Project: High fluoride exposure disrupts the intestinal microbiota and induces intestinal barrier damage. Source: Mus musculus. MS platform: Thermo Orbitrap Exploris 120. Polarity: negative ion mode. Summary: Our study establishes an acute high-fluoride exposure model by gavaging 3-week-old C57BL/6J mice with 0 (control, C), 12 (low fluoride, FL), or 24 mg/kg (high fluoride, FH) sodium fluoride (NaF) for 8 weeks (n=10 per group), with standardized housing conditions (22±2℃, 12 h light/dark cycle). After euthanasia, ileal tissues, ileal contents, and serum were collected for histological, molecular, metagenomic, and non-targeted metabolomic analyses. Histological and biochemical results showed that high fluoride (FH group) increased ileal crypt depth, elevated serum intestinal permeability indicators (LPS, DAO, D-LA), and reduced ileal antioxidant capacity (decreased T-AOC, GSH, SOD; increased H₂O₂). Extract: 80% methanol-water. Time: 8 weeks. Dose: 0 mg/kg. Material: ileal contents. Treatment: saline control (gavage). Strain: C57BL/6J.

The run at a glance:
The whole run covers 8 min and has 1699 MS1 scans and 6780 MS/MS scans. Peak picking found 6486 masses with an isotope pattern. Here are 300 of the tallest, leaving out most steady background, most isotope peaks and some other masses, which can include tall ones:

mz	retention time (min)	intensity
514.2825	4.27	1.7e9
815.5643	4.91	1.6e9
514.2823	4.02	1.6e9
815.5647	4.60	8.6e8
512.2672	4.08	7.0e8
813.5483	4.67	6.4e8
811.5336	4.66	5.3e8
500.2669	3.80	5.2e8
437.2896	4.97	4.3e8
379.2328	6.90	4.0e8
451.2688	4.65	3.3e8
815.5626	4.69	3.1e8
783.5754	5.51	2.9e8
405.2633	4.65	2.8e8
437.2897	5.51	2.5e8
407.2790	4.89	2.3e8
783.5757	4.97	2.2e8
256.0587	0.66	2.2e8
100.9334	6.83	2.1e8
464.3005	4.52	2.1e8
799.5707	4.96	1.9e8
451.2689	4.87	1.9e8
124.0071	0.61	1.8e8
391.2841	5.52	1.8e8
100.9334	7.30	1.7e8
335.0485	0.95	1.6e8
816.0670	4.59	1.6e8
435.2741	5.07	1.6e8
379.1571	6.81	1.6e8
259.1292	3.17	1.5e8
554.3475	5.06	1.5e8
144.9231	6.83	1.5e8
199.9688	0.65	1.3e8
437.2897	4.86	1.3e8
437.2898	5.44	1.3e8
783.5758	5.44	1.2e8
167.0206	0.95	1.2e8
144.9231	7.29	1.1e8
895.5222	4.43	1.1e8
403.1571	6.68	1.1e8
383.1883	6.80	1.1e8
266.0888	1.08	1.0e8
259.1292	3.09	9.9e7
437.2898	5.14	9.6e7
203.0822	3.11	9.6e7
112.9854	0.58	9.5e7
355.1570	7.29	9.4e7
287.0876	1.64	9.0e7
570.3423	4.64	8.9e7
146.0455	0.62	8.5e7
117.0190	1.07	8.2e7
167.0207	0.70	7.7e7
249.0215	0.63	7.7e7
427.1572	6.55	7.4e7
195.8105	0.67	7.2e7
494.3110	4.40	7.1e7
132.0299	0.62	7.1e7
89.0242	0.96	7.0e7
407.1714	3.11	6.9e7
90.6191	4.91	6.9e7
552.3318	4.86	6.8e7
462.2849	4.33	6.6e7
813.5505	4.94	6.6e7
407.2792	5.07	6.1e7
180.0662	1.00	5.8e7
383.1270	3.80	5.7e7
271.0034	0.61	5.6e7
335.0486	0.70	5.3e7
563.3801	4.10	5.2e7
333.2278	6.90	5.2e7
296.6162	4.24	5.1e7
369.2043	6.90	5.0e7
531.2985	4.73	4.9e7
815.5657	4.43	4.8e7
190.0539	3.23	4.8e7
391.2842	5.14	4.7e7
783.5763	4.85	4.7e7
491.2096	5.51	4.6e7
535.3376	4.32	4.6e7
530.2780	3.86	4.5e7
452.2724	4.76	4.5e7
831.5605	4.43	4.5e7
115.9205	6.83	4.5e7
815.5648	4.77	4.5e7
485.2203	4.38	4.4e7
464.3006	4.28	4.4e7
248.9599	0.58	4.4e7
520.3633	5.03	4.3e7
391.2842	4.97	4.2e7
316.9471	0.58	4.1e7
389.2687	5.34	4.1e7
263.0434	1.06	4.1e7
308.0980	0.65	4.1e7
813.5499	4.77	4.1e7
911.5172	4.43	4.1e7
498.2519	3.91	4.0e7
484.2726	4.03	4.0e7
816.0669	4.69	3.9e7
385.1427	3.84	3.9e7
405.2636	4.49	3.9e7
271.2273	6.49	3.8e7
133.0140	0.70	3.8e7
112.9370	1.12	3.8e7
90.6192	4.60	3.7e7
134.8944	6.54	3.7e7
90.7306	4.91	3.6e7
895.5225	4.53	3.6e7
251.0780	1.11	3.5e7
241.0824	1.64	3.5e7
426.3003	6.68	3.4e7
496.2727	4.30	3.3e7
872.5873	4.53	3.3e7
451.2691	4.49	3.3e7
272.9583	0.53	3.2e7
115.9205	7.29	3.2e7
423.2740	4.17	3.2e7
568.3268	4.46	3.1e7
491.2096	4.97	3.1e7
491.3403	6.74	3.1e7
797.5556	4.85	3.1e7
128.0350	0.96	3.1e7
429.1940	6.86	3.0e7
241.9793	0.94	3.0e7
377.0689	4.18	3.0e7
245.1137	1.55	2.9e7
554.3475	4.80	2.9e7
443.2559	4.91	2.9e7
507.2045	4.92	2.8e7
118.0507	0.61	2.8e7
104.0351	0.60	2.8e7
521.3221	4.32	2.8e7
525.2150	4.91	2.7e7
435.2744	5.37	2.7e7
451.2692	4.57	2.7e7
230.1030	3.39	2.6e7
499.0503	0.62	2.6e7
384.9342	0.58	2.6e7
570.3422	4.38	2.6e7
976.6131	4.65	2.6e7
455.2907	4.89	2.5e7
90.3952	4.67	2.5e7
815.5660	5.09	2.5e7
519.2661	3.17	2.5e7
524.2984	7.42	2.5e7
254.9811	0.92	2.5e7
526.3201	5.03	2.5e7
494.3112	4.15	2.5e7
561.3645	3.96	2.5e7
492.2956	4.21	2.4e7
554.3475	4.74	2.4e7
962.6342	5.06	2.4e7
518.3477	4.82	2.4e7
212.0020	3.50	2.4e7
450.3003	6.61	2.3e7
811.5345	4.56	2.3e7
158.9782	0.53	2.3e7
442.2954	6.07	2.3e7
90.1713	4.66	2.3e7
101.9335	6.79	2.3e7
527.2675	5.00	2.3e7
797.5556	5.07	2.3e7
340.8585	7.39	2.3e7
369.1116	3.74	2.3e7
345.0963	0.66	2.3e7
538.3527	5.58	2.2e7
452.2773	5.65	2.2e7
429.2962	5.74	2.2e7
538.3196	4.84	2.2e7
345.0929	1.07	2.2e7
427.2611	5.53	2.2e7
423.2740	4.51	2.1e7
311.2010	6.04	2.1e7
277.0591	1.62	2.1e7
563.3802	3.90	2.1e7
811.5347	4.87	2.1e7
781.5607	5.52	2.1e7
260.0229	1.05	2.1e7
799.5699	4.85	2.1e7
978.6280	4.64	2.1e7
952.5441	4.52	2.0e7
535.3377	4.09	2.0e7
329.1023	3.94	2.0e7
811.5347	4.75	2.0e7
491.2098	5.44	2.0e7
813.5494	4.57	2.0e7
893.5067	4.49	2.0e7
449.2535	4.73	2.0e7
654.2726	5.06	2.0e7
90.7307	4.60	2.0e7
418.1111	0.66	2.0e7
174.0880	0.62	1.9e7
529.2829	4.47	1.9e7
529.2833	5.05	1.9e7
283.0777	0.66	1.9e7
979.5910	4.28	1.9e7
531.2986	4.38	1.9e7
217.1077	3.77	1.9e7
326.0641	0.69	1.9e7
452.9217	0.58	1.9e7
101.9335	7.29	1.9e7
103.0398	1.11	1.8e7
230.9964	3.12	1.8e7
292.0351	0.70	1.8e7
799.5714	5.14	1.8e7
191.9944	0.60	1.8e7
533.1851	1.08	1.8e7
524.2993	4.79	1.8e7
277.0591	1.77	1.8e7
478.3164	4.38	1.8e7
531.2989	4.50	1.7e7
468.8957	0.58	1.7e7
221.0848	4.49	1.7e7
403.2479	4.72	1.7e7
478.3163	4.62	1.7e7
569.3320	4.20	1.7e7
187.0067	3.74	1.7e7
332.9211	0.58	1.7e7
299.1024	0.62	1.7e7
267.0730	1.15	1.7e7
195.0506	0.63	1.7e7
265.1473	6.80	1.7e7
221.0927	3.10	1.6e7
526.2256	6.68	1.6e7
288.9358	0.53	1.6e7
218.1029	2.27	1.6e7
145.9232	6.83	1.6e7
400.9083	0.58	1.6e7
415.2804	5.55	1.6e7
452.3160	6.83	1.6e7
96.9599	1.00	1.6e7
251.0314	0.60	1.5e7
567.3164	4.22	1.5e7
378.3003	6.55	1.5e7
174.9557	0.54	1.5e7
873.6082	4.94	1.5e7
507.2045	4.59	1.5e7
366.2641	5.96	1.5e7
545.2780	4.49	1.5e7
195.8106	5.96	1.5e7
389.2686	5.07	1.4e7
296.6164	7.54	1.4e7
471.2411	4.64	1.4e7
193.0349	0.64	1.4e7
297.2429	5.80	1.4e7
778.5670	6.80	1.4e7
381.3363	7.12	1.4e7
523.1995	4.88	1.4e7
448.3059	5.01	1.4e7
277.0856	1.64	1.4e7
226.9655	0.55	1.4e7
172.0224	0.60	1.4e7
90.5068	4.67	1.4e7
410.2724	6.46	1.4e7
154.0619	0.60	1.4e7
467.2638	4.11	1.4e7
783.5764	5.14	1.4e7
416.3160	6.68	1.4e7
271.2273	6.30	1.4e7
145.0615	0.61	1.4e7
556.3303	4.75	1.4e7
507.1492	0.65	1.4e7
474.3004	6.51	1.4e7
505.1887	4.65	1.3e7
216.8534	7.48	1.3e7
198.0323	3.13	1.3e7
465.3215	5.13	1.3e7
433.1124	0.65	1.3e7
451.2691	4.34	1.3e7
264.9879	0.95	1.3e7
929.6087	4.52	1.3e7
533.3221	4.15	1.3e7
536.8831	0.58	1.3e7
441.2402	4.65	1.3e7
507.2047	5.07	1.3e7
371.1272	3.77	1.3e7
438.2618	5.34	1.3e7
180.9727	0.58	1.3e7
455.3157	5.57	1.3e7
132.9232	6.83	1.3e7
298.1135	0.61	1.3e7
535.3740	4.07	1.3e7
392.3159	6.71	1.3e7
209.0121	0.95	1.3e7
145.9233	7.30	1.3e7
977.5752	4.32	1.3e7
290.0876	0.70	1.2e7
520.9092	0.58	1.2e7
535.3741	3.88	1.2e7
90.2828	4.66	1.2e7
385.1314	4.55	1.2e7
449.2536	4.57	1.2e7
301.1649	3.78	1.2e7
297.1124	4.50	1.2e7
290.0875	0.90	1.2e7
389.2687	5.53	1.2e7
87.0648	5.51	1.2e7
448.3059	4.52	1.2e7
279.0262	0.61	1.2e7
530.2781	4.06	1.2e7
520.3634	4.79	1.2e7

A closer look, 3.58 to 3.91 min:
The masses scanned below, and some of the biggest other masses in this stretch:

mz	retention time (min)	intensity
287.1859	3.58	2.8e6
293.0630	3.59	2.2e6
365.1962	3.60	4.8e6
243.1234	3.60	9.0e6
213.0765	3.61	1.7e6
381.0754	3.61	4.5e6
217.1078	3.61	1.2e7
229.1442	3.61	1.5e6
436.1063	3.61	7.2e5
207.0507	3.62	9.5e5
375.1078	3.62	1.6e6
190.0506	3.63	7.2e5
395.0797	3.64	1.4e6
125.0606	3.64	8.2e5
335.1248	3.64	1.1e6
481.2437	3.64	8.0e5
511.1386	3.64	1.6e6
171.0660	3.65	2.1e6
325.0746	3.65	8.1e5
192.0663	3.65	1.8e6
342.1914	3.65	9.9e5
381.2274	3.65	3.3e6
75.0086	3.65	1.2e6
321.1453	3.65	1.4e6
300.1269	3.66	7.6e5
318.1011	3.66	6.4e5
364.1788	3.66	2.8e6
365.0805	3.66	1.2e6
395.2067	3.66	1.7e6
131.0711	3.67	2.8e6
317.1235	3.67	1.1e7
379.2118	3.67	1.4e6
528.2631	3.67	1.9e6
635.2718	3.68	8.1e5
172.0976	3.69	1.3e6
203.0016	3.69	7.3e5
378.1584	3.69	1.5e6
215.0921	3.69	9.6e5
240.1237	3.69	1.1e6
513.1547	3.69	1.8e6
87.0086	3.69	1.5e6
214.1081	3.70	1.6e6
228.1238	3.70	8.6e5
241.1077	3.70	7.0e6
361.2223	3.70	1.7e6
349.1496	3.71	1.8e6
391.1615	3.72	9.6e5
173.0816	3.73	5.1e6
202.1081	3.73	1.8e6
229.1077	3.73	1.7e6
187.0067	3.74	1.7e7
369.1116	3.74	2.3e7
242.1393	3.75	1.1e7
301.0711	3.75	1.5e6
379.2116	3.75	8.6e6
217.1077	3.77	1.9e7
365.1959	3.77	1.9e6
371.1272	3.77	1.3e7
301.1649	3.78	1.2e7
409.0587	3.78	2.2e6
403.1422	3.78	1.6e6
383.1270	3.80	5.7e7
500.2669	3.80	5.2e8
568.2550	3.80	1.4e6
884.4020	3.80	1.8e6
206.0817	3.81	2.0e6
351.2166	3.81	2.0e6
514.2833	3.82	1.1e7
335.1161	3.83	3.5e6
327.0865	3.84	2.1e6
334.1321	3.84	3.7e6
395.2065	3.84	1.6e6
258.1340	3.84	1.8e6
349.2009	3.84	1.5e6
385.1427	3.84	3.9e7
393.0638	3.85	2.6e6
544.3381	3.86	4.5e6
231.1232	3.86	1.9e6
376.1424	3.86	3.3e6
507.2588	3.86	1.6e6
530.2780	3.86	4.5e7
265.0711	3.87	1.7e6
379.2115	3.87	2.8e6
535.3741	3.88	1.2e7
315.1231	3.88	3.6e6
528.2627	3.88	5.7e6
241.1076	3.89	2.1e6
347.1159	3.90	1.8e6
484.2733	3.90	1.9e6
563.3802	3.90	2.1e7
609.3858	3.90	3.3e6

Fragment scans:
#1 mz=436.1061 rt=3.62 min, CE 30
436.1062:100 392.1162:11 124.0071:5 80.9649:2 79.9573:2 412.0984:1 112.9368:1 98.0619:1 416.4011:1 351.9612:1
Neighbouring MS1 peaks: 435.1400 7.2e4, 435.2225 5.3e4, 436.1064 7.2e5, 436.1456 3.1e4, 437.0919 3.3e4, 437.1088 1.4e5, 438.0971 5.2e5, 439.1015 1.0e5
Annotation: Formula only (level 4): C20H23NO8S, [M-H]-.
Peaks:
- 80.9649 = HO3S-
- 98.0619 = C5H8NO-
- 124.0071 = C2H6NO3S-
- 392.1162 = C19H22NO6S- loss of CO2
- 436.1062 = C20H22NO8S- precursor

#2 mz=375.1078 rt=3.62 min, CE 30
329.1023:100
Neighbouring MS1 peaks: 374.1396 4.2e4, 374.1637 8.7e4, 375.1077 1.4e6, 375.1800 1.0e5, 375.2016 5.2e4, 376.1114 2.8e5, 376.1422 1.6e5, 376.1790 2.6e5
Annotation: Composition C19H19O8-; not identified further.
Peaks:
- 329.1023 = C18H17O6- loss of CH2O2

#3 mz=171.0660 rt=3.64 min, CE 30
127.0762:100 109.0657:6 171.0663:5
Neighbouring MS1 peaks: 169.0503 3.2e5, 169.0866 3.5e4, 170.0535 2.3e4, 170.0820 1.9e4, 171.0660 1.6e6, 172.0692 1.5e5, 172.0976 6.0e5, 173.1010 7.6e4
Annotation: Composition C8H11O4-; not identified further. Another ion of the same compound would help confirm this.
Peaks:
- 109.0657 = C7H9O- loss of CH2O3
- 127.0762 = C7H11O2- loss of CO2
- 171.0663 = C8H11O4- precursor

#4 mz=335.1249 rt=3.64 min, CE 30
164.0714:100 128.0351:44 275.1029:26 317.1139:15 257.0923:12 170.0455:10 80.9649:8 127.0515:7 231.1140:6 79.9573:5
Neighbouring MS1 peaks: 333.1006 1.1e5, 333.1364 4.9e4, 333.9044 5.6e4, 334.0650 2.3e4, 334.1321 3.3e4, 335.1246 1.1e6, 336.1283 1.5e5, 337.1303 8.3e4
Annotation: Composition C16H19N2O6-; not identified further. Class: Carboxylic acids and derivatives.
Peaks:
- 127.0515 = C5H7N2O2-
- 128.0351 = C5H6NO3-
- 164.0714 = C9H10NO2-
- 170.0455 = C7H8NO4-
- 231.1140 = C13H15N2O2-
- 257.0923 = C14H13N2O3- loss of C2H6O3
- 275.1029 = C14H15N2O4- loss of C2H4O2
- 317.1139 = C16H17N2O5- loss of H2O

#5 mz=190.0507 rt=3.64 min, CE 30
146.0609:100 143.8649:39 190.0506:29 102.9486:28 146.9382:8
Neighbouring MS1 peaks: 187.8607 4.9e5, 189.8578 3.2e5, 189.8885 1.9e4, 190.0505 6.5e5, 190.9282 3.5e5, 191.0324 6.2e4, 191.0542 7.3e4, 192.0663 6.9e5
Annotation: Ion C10H8NO3-, likely [M-H]- of C10H9NO3; structure open. Class: Indoles and derivatives.
Ranked candidates for C10H9NO3 [M-H]-:
- (2-oxo-2,3-dihydro-1H-indol-3-yl)acetic acid, O=C(O)CC1C(O)=Nc2ccccc21 (0.33)
- 4-hydroxy-1,2-dihydroquinoline-2-carboxylic acid, O=C(O)C1C=C(O)c2ccccc2N1 (0.06)
- not listed (0.61)
Peaks:
- 146.0609 = C9H8NO- loss of CO2
- 190.0506 = C10H8NO3- precursor

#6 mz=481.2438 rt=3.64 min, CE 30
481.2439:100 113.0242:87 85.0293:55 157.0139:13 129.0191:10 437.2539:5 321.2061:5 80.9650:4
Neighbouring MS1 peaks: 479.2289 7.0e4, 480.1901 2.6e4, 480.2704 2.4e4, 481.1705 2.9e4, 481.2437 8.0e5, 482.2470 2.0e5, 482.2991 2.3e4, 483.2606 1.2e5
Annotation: Composition C25H37O9-; not identified further.
Peaks:
- 85.0293 = C4H5O2-
- 113.0242 = C5H5O3-
- 129.0191 = C5H5O4-
- 157.0139 = C6H5O5-
- 321.2061 = C19H29O4-
- 437.2539 = C24H37O7- loss of CO2
- 481.2439 = C25H37O9- precursor

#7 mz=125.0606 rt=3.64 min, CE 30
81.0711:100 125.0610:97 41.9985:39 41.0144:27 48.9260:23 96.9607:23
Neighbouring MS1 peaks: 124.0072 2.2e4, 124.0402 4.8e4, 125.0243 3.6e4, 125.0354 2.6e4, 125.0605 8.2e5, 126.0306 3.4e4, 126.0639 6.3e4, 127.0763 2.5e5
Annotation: Ion C7H9O2-, likely [M-H]- of C7H10O2; structure open.

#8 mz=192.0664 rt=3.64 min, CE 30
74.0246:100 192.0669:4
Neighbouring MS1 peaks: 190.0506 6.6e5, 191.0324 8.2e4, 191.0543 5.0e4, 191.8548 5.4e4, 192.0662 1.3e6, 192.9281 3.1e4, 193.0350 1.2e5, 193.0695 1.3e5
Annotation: Ion formula probably C10H10NO3-.
Ranked candidates for C10H11NO3 [M-H]-:
- Phenylacetylglycine, O=C(O)CNC(=O)Cc1ccccc1 (0.14)
- not listed (0.86)
Peaks:
- 74.0246 = C2H4NO2-
- 192.0669 = C10H10NO3- precursor

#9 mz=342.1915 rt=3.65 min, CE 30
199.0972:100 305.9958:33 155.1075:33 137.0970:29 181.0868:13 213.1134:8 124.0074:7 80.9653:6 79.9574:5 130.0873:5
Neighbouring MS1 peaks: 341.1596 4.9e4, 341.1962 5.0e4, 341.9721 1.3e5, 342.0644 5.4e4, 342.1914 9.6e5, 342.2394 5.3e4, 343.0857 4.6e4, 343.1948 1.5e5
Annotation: Lipid CAR 10:2;O2 (C17H29NO6, [M-H]-); chains and positions are not fixed.
Peaks:
- 130.0873 = C6H12NO2-
- 137.0970 = C9H13O-
- 155.1075 = C9H15O2-
- 181.0868 = C10H13O3-
- 199.0972 = C10H15O4-
- 213.1134 = C11H17O4-

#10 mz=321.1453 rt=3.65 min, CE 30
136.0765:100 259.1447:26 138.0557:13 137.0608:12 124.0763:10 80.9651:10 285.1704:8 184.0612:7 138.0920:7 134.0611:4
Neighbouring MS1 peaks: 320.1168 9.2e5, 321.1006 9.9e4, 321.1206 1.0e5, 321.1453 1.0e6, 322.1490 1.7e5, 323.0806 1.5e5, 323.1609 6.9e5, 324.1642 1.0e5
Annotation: Ion C16H21N2O5-, likely [M-H]- of C16H22N2O5; structure open.
Peaks:
- 124.0763 = C7H10NO-
- 134.0611 = C8H8NO-
- 136.0765 = C8H10NO-
- 137.0608 = C8H9O2-
- 138.0557 = C7H8NO2-
- 138.0920 = C8H12NO-
- 184.0612 = C8H10NO4-
- 259.1447 = C15H19N2O2- loss of CH2O3

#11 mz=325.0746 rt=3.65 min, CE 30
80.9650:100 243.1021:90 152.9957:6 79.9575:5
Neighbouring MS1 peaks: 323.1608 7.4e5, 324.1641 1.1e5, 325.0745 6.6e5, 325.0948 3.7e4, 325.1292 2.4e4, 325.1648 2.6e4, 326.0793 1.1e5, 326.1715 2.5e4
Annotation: Formula C15H18O6S ([M-H]-), rings plus double bonds: 7. No structure assigned.
Peaks:
- 80.9650 = HO3S-
- 243.1021 = C15H15O3- loss of H2O3S

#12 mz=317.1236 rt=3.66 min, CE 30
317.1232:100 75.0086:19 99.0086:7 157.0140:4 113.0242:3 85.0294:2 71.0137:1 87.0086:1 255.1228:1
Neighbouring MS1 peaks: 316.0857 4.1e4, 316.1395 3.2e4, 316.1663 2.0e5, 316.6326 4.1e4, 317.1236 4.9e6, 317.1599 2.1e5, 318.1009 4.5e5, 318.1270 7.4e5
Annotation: Ion C14H21O8-, likely [M-H]- of C14H22O8; structure open.
Peaks:
- 71.0137 = C3H3O2-
- 75.0086 = C2H3O3-
- 85.0294 = C4H5O2-
- 87.0086 = C3H3O3-
- 99.0086 = C4H3O3-
- 113.0242 = C5H5O3-
- 157.0140 = C6H5O5-
- 255.1228 = C13H19O5- loss of CH2O3
- 317.1232 = C14H21O8- precursor

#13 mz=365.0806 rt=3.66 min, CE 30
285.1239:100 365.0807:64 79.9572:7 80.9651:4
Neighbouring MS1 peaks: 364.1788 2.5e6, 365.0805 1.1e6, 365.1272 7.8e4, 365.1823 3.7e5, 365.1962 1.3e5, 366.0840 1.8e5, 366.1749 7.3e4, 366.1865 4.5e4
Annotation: Ion C16H17N2O6S-, likely [M-H]- of C16H18N2O6S; structure open.
Peaks:
- 80.9651 = HO3S-
- 285.1239 = C16H17N2O3- loss of SO3
- 365.0807 = C16H17N2O6S- precursor

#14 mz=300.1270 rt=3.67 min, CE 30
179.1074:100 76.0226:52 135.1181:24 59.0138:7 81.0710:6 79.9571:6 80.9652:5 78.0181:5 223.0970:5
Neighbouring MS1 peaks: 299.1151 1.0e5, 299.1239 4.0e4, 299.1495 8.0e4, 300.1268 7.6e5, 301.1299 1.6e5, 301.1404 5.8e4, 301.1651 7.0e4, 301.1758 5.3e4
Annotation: Ion C14H22NO4S-; neutral C14H23NO4S, RDBE 4; structure open.
Peaks:
- 59.0138 = C2H3O2-
- 76.0226 = C2H6NS-
- 80.9652 = HO3S-
- 81.0710 = C6H9-
- 135.1181 = C10H15-
- 179.1074 = C11H15O2-
- 223.0970 = C12H15O4- loss of C2H7NS

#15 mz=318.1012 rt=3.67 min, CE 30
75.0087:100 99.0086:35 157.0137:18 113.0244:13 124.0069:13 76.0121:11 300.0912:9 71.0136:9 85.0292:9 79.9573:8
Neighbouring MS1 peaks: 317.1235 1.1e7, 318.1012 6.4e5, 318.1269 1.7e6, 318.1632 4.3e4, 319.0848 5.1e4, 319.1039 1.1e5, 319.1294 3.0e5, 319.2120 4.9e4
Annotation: Ranked ion formulas (unconfirmed): C13H20NO6S-, score 0.95. Top candidate: [M-H]- of C13H21NO6S. If C13H20NO6S-: assigned ions: 300.0912 C13H18NO5S-, 157.0137 C6H5O5-, 124.0069 C2H6NO3S-, 113.0244 C5H5O3-, 99.0086 C4H3O3-, 85.0292 C4H5O2-, 75.0087 C2H3O3-, 71.0136 C3H3O2-. The spectrum may be mixed.

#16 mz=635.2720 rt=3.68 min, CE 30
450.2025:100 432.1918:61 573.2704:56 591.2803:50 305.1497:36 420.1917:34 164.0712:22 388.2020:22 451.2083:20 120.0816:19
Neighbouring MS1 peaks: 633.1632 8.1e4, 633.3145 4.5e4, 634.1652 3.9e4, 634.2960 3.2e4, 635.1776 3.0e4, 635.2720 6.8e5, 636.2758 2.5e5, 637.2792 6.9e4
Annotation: Losses from the precursor: C8H13NO5 to 432.1918.

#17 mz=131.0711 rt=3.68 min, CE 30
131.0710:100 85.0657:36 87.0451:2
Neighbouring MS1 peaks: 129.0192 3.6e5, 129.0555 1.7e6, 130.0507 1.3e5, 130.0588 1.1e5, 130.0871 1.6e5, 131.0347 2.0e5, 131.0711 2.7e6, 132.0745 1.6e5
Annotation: Composition C6H11O3-; not identified further.
Peaks:
- 85.0657 = C5H9O- loss of CH2O2
- 87.0451 = C4H7O2- loss of C2H4O
- 131.0710 = C6H11O3- precursor

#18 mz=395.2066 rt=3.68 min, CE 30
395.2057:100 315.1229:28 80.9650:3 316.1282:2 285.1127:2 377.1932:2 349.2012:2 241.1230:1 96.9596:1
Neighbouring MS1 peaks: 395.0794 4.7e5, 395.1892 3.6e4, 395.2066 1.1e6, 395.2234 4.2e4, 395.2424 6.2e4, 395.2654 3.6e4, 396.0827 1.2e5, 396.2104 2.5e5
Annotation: Ion formula probably C21H31O7-.
Peaks:
- 315.1229 = C18H19O5-
- 349.2012 = C20H29O5- loss of CH2O2
- 395.2057 = C21H31O7- precursor

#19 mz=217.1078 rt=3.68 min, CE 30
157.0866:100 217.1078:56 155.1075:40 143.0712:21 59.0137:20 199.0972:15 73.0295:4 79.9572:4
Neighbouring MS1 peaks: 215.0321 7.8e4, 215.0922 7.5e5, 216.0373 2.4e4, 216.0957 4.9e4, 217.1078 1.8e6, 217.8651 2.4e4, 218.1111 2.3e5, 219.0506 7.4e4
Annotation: Composition C10H17O5-; not identified further.
Peaks:
- 59.0137 = C2H3O2-
- 73.0295 = C3H5O2-
- 143.0712 = C7H11O3- loss of C3H6O2
- 155.1075 = C9H15O2- loss of CH2O3
- 157.0866 = C8H13O3- loss of C2H4O2
- 199.0972 = C10H15O4- loss of H2O
- 217.1078 = C10H17O5- precursor

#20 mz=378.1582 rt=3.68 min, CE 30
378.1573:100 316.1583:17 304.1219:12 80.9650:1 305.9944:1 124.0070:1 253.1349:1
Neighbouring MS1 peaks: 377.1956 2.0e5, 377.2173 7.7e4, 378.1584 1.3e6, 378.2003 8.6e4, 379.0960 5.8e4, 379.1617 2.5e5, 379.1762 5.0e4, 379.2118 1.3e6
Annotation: Level 4: C16H28NO7S-.
Peaks:
- 80.9650 = HO3S-
- 124.0070 = C2H6NO3S-
- 304.1219 = C13H22NO5S- loss of C3H6O2
- 316.1583 = C15H26NO4S- loss of CH2O3
- 378.1573 = C16H28NO7S- precursor

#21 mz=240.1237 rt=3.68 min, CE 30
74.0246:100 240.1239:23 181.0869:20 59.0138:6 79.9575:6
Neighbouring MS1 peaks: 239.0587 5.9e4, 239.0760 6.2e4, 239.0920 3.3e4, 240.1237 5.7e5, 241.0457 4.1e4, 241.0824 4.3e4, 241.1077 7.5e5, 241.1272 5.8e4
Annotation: Ion C12H18NO4-, likely [M-H]- of C12H19NO4; structure open. Class: Carboxylic acids and derivatives.
Peaks:
- 59.0138 = C2H3O2-
- 74.0246 = C2H4NO2-
- 181.0869 = C10H13O3- loss of C2H5NO
- 240.1239 = C12H18NO4- precursor

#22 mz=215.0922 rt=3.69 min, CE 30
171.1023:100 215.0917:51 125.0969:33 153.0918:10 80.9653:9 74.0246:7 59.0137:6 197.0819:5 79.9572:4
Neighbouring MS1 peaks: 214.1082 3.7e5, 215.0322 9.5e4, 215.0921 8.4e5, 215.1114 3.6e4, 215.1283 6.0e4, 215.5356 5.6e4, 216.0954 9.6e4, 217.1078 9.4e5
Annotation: Ion C10H15O5-, likely [M-H]- of C10H16O5; structure open.
Peaks:
- 59.0137 = C2H3O2-
- 125.0969 = C8H13O- loss of C2H2O4
- 153.0918 = C9H13O2- loss of CH2O3
- 171.1023 = C9H15O3- loss of CO2
- 197.0819 = C10H13O4- loss of H2O
- 215.0917 = C10H15O5- precursor

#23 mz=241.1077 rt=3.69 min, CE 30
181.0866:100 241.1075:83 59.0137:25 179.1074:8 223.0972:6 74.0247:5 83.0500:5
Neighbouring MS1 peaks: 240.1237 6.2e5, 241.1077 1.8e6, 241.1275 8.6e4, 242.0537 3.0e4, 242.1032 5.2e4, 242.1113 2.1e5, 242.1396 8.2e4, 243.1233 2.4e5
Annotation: Composition C12H17O5-; not identified further.
Peaks:
- 59.0137 = C2H3O2-
- 83.0500 = C5H7O-
- 179.1074 = C11H15O2- loss of CH2O3
- 181.0866 = C10H13O3- loss of C2H4O2
- 223.0972 = C12H15O4- loss of H2O
- 241.1075 = C12H17O5- precursor

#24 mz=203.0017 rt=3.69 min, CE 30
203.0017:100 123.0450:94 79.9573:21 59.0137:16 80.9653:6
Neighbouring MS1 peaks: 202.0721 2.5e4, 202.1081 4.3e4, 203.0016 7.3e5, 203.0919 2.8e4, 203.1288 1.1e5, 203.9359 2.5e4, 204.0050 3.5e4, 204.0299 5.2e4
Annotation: Ion C7H7O5S-, likely [M-H]- of C7H8O5S; structure open. Class: Organic sulfuric acids and derivatives.
Peaks:
- 59.0137 = C2H3O2-
- 80.9653 = HO3S-
- 123.0450 = C7H7O2- loss of SO3
- 203.0017 = C7H7O5S- precursor

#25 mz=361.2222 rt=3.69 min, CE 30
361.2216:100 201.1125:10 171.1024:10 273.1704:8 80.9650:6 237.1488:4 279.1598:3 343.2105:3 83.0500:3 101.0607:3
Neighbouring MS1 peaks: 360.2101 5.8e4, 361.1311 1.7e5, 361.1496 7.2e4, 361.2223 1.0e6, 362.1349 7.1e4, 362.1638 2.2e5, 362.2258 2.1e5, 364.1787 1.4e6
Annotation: Ion C18H33O7-, likely [M-H]- of C18H34O7; structure open.
Peaks:
- 83.0500 = C5H7O-
- 101.0607 = C5H9O2-
- 171.1024 = C9H15O3-
- 201.1125 = C10H17O4-
- 273.1704 = C14H25O5- loss of C4H8O2
- 279.1598 = C16H23O4-
- 361.2216 = C18H33O7- precursor

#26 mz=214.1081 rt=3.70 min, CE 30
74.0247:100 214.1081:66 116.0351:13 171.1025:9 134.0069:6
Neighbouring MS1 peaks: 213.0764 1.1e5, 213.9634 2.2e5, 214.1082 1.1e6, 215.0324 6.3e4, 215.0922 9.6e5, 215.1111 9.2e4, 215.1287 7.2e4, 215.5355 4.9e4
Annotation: Ion C10H16NO4-, likely [M-H]- of C10H17NO4; structure open. Class: Carboxylic acids and derivatives.
Peaks:
- 74.0247 = C2H4NO2-
- 116.0351 = C4H6NO3- loss of C6H10O
- 171.1025 = C9H15O3- loss of HNCO
- 214.1081 = C10H16NO4- precursor

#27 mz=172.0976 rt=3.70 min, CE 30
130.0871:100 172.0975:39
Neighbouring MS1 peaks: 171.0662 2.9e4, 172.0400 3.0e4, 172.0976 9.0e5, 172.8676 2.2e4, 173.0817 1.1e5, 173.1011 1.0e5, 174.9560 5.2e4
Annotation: Ion C8H14NO3-, likely [M-H]- of C8H15NO3; structure open. Class: Carboxylic acids and derivatives.
Ranked candidates for C8H15NO3 [M-H]-:
- N-acetyl-l-leucine, CC(=O)NC(CC(C)C)C(=O)O (0.31)
- N-Acetyl-allo-isoleucine, CCC(C)C(NC(C)=O)C(=O)O (0.07)
- N-acetyl-d-norleucine, CCCCC(NC(C)=O)C(=O)O (0.04)
- not listed (0.58)
Peaks:
- 130.0871 = C6H12NO2- loss of C2H2O
- 172.0975 = C8H14NO3- precursor

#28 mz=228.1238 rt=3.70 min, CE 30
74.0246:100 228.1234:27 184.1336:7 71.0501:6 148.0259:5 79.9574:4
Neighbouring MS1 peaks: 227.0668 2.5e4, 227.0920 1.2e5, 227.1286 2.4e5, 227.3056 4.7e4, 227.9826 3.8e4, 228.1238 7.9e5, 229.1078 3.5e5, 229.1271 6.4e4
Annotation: Ion C11H18NO4-, likely [M-H]- of C11H19NO4; structure open. Class: Carboxylic acids and derivatives.
Ranked candidates for C11H19NO4 [M-H]-:
- CCC(=O)CCCCCC(=O)NCC(=O)O (in silico) (0.12)
- not listed (0.88)
Peaks:
- 71.0501 = C4H7O-
- 74.0246 = C2H4NO2-
- 184.1336 = C10H18NO2- loss of CO2
- 228.1234 = C11H18NO4- precursor

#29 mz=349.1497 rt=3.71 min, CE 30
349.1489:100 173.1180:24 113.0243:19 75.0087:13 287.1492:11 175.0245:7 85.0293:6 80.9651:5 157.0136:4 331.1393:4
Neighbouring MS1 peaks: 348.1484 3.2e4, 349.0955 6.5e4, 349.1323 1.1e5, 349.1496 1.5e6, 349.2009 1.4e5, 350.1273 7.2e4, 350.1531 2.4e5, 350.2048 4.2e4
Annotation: Composition C15H25O9-; not identified further.
Peaks:
- 75.0087 = C2H3O3-
- 85.0293 = C4H5O2-
- 113.0243 = C5H5O3-
- 157.0136 = C6H5O5-
- 173.1180 = C9H17O3-
- 175.0245 = C6H7O6-
- 287.1492 = C14H23O6- loss of CH2O3
- 331.1393 = C15H23O8- loss of H2O
- 349.1489 = C15H25O9- precursor

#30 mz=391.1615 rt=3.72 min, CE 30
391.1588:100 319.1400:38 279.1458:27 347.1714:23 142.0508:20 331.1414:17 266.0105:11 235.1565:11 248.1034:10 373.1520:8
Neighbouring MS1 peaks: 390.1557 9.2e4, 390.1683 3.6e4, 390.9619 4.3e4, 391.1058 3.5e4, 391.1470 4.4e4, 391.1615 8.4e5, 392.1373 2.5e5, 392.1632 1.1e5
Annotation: Losses from the precursor: H2O to 373.1520, CO2 to 347.1714, C2H4O2 to 331.1414. Ranked ion formulas (unconfirmed): C18H23N4O6-, score 0.85. Top candidate: [M-H]- of C18H24N4O6. If C18H23N4O6-: peaks explained: 373.1520 C18H21N4O5-, 347.1714 C17H23N4O4-, 319.1400 C15H19N4O4-, 279.1458 C13H19N4O3-, 248.1034 C12H14N3O3-, 235.1565 C12H19N4O-, 142.0508 C6H8NO3-.

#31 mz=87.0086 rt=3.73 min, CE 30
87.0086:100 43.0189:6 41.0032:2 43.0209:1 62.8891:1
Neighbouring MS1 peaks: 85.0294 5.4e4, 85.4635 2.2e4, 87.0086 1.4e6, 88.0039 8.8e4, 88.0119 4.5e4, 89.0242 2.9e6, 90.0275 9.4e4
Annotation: Composition C3H3O3-; not identified further.
Peaks:
- 41.0032 = C2HO- loss of CH2O2
- 43.0189 = C2H3O- loss of CO2
- 87.0086 = C3H3O3- precursor

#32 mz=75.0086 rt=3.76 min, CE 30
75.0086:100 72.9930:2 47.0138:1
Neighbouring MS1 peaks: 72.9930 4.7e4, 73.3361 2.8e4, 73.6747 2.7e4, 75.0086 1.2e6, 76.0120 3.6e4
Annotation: Composition C2H3O3-; not identified further. This scan alone may not settle the call.

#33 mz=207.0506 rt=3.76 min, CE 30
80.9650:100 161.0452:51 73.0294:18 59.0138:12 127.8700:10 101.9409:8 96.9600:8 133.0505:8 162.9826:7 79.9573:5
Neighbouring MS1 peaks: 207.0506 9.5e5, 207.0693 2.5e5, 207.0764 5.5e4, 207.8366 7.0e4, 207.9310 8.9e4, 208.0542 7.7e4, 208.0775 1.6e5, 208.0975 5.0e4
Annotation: Composition C7H11O7-; not identified further. Much of the strong signal is not assigned to this ion.

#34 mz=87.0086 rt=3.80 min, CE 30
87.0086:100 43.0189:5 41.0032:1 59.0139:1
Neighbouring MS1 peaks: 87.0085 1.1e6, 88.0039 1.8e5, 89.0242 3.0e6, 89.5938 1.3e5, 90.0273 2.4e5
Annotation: Composition C3H3O3-; not identified further.
Peaks:
- 41.0032 = C2HO- loss of CH2O2
- 43.0189 = C2H3O- loss of CO2
- 59.0139 = C2H3O2- loss of CO
- 87.0086 = C3H3O3- precursor

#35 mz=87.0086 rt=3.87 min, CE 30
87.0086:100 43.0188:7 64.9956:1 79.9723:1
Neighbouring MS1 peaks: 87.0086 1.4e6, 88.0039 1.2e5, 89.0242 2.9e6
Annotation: Composition C3H3O3-; not identified further.
Peaks:
- 43.0188 = C2H3O- loss of CO2
- 87.0086 = C3H3O3- precursor

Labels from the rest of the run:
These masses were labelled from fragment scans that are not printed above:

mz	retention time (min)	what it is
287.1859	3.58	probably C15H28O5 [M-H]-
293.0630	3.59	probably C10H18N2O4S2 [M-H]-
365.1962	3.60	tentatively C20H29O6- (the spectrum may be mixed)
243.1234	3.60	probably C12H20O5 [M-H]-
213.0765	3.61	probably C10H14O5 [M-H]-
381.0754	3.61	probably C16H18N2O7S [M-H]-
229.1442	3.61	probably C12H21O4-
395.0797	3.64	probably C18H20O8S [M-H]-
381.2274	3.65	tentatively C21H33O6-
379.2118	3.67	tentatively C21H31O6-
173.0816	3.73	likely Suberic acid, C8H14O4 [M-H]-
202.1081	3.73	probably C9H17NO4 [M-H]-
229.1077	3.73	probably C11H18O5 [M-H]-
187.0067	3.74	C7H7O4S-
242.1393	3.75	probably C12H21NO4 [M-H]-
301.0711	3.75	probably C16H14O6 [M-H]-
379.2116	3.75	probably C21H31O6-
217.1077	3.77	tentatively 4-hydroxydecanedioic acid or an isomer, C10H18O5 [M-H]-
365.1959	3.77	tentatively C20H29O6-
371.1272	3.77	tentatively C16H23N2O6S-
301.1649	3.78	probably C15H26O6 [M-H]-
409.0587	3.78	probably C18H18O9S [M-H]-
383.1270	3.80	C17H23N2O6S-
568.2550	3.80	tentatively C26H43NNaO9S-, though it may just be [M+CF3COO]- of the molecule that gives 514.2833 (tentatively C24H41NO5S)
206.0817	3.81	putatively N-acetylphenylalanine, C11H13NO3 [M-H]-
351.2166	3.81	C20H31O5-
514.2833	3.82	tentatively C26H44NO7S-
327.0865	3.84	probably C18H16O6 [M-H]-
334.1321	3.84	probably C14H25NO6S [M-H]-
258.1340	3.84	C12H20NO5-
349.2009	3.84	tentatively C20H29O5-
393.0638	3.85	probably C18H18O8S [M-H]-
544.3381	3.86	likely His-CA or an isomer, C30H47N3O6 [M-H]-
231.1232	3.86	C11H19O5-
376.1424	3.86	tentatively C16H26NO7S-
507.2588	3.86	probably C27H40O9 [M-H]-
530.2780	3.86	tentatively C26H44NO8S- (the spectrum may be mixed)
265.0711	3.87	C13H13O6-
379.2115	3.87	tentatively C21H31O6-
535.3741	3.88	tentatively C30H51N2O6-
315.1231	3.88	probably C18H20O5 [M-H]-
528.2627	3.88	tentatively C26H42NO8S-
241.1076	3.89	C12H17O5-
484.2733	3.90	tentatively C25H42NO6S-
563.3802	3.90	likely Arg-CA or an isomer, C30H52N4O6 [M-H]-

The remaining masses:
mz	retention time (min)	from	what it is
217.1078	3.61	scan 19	C10H17O5-
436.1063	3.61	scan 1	probably C20H23NO8S [M-H]-
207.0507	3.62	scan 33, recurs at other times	probably C7H11O7- (the spectrum may be mixed) (perhaps background, or a peak's tail)
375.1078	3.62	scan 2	C19H19O8-
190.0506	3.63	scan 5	probably C10H9NO3 [M-H]-
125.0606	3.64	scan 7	probably C7H10O2 [M-H]-
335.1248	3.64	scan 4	C16H19N2O6-
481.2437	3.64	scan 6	C25H37O9-
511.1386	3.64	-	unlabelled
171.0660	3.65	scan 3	probably C8H11O4-
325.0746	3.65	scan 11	probably C15H18O6S [M-H]-
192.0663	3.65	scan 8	tentatively C10H10NO3-
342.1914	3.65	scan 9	CAR 10:2;O2, C17H29NO6 [M-H]-
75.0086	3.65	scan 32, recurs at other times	probably C2H3O3- (perhaps background, or a peak's tail)
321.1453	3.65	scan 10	probably C16H22N2O5 [M-H]-
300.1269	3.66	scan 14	C14H22NO4S-
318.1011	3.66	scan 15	unlabelled
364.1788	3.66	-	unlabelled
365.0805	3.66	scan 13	probably C16H18N2O6S [M-H]-
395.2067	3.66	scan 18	tentatively C21H31O7-
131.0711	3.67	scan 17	C6H11O3-
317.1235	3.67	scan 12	probably C14H22O8 [M-H]-
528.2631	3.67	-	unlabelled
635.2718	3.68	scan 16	unlabelled
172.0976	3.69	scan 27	probably C8H15NO3 [M-H]-
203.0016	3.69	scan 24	probably C7H8O5S [M-H]-
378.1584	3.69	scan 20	C16H28NO7S-
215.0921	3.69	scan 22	probably C10H16O5 [M-H]-
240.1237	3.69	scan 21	probably C12H19NO4 [M-H]-
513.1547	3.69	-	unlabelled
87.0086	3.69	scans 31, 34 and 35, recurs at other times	C3H3O3- (perhaps background, or a peak's tail)
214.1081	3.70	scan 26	probably C10H17NO4 [M-H]-
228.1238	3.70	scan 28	probably C11H19NO4 [M-H]-
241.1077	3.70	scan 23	C12H17O5-
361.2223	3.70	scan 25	probably C18H34O7 [M-H]-
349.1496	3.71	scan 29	C15H25O9-
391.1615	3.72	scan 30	unlabelled
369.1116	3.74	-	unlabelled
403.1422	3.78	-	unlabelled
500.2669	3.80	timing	probably [M+HCOO]- of the molecule that gives 514.2833 (tentatively C24H41NO5S)
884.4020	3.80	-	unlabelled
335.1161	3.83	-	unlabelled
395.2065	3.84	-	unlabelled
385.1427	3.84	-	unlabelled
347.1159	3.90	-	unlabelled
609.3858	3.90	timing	probably [M+HCOO]- of the molecule that gives 563.3802 (likely Arg-CA or an isomer)

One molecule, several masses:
- At 3.82 min, 2 masses probably come from one molecule, C24H41NO5S: 514.2833 [M+CH3COO]- and 500.2669 [M+HCOO]-.
- At 3.90 min, 2 masses probably come from one molecule, likely Arg-CA or an isomer (C30H52N4O6): 563.3802 [M-H]- and 609.3858 [M+HCOO]-.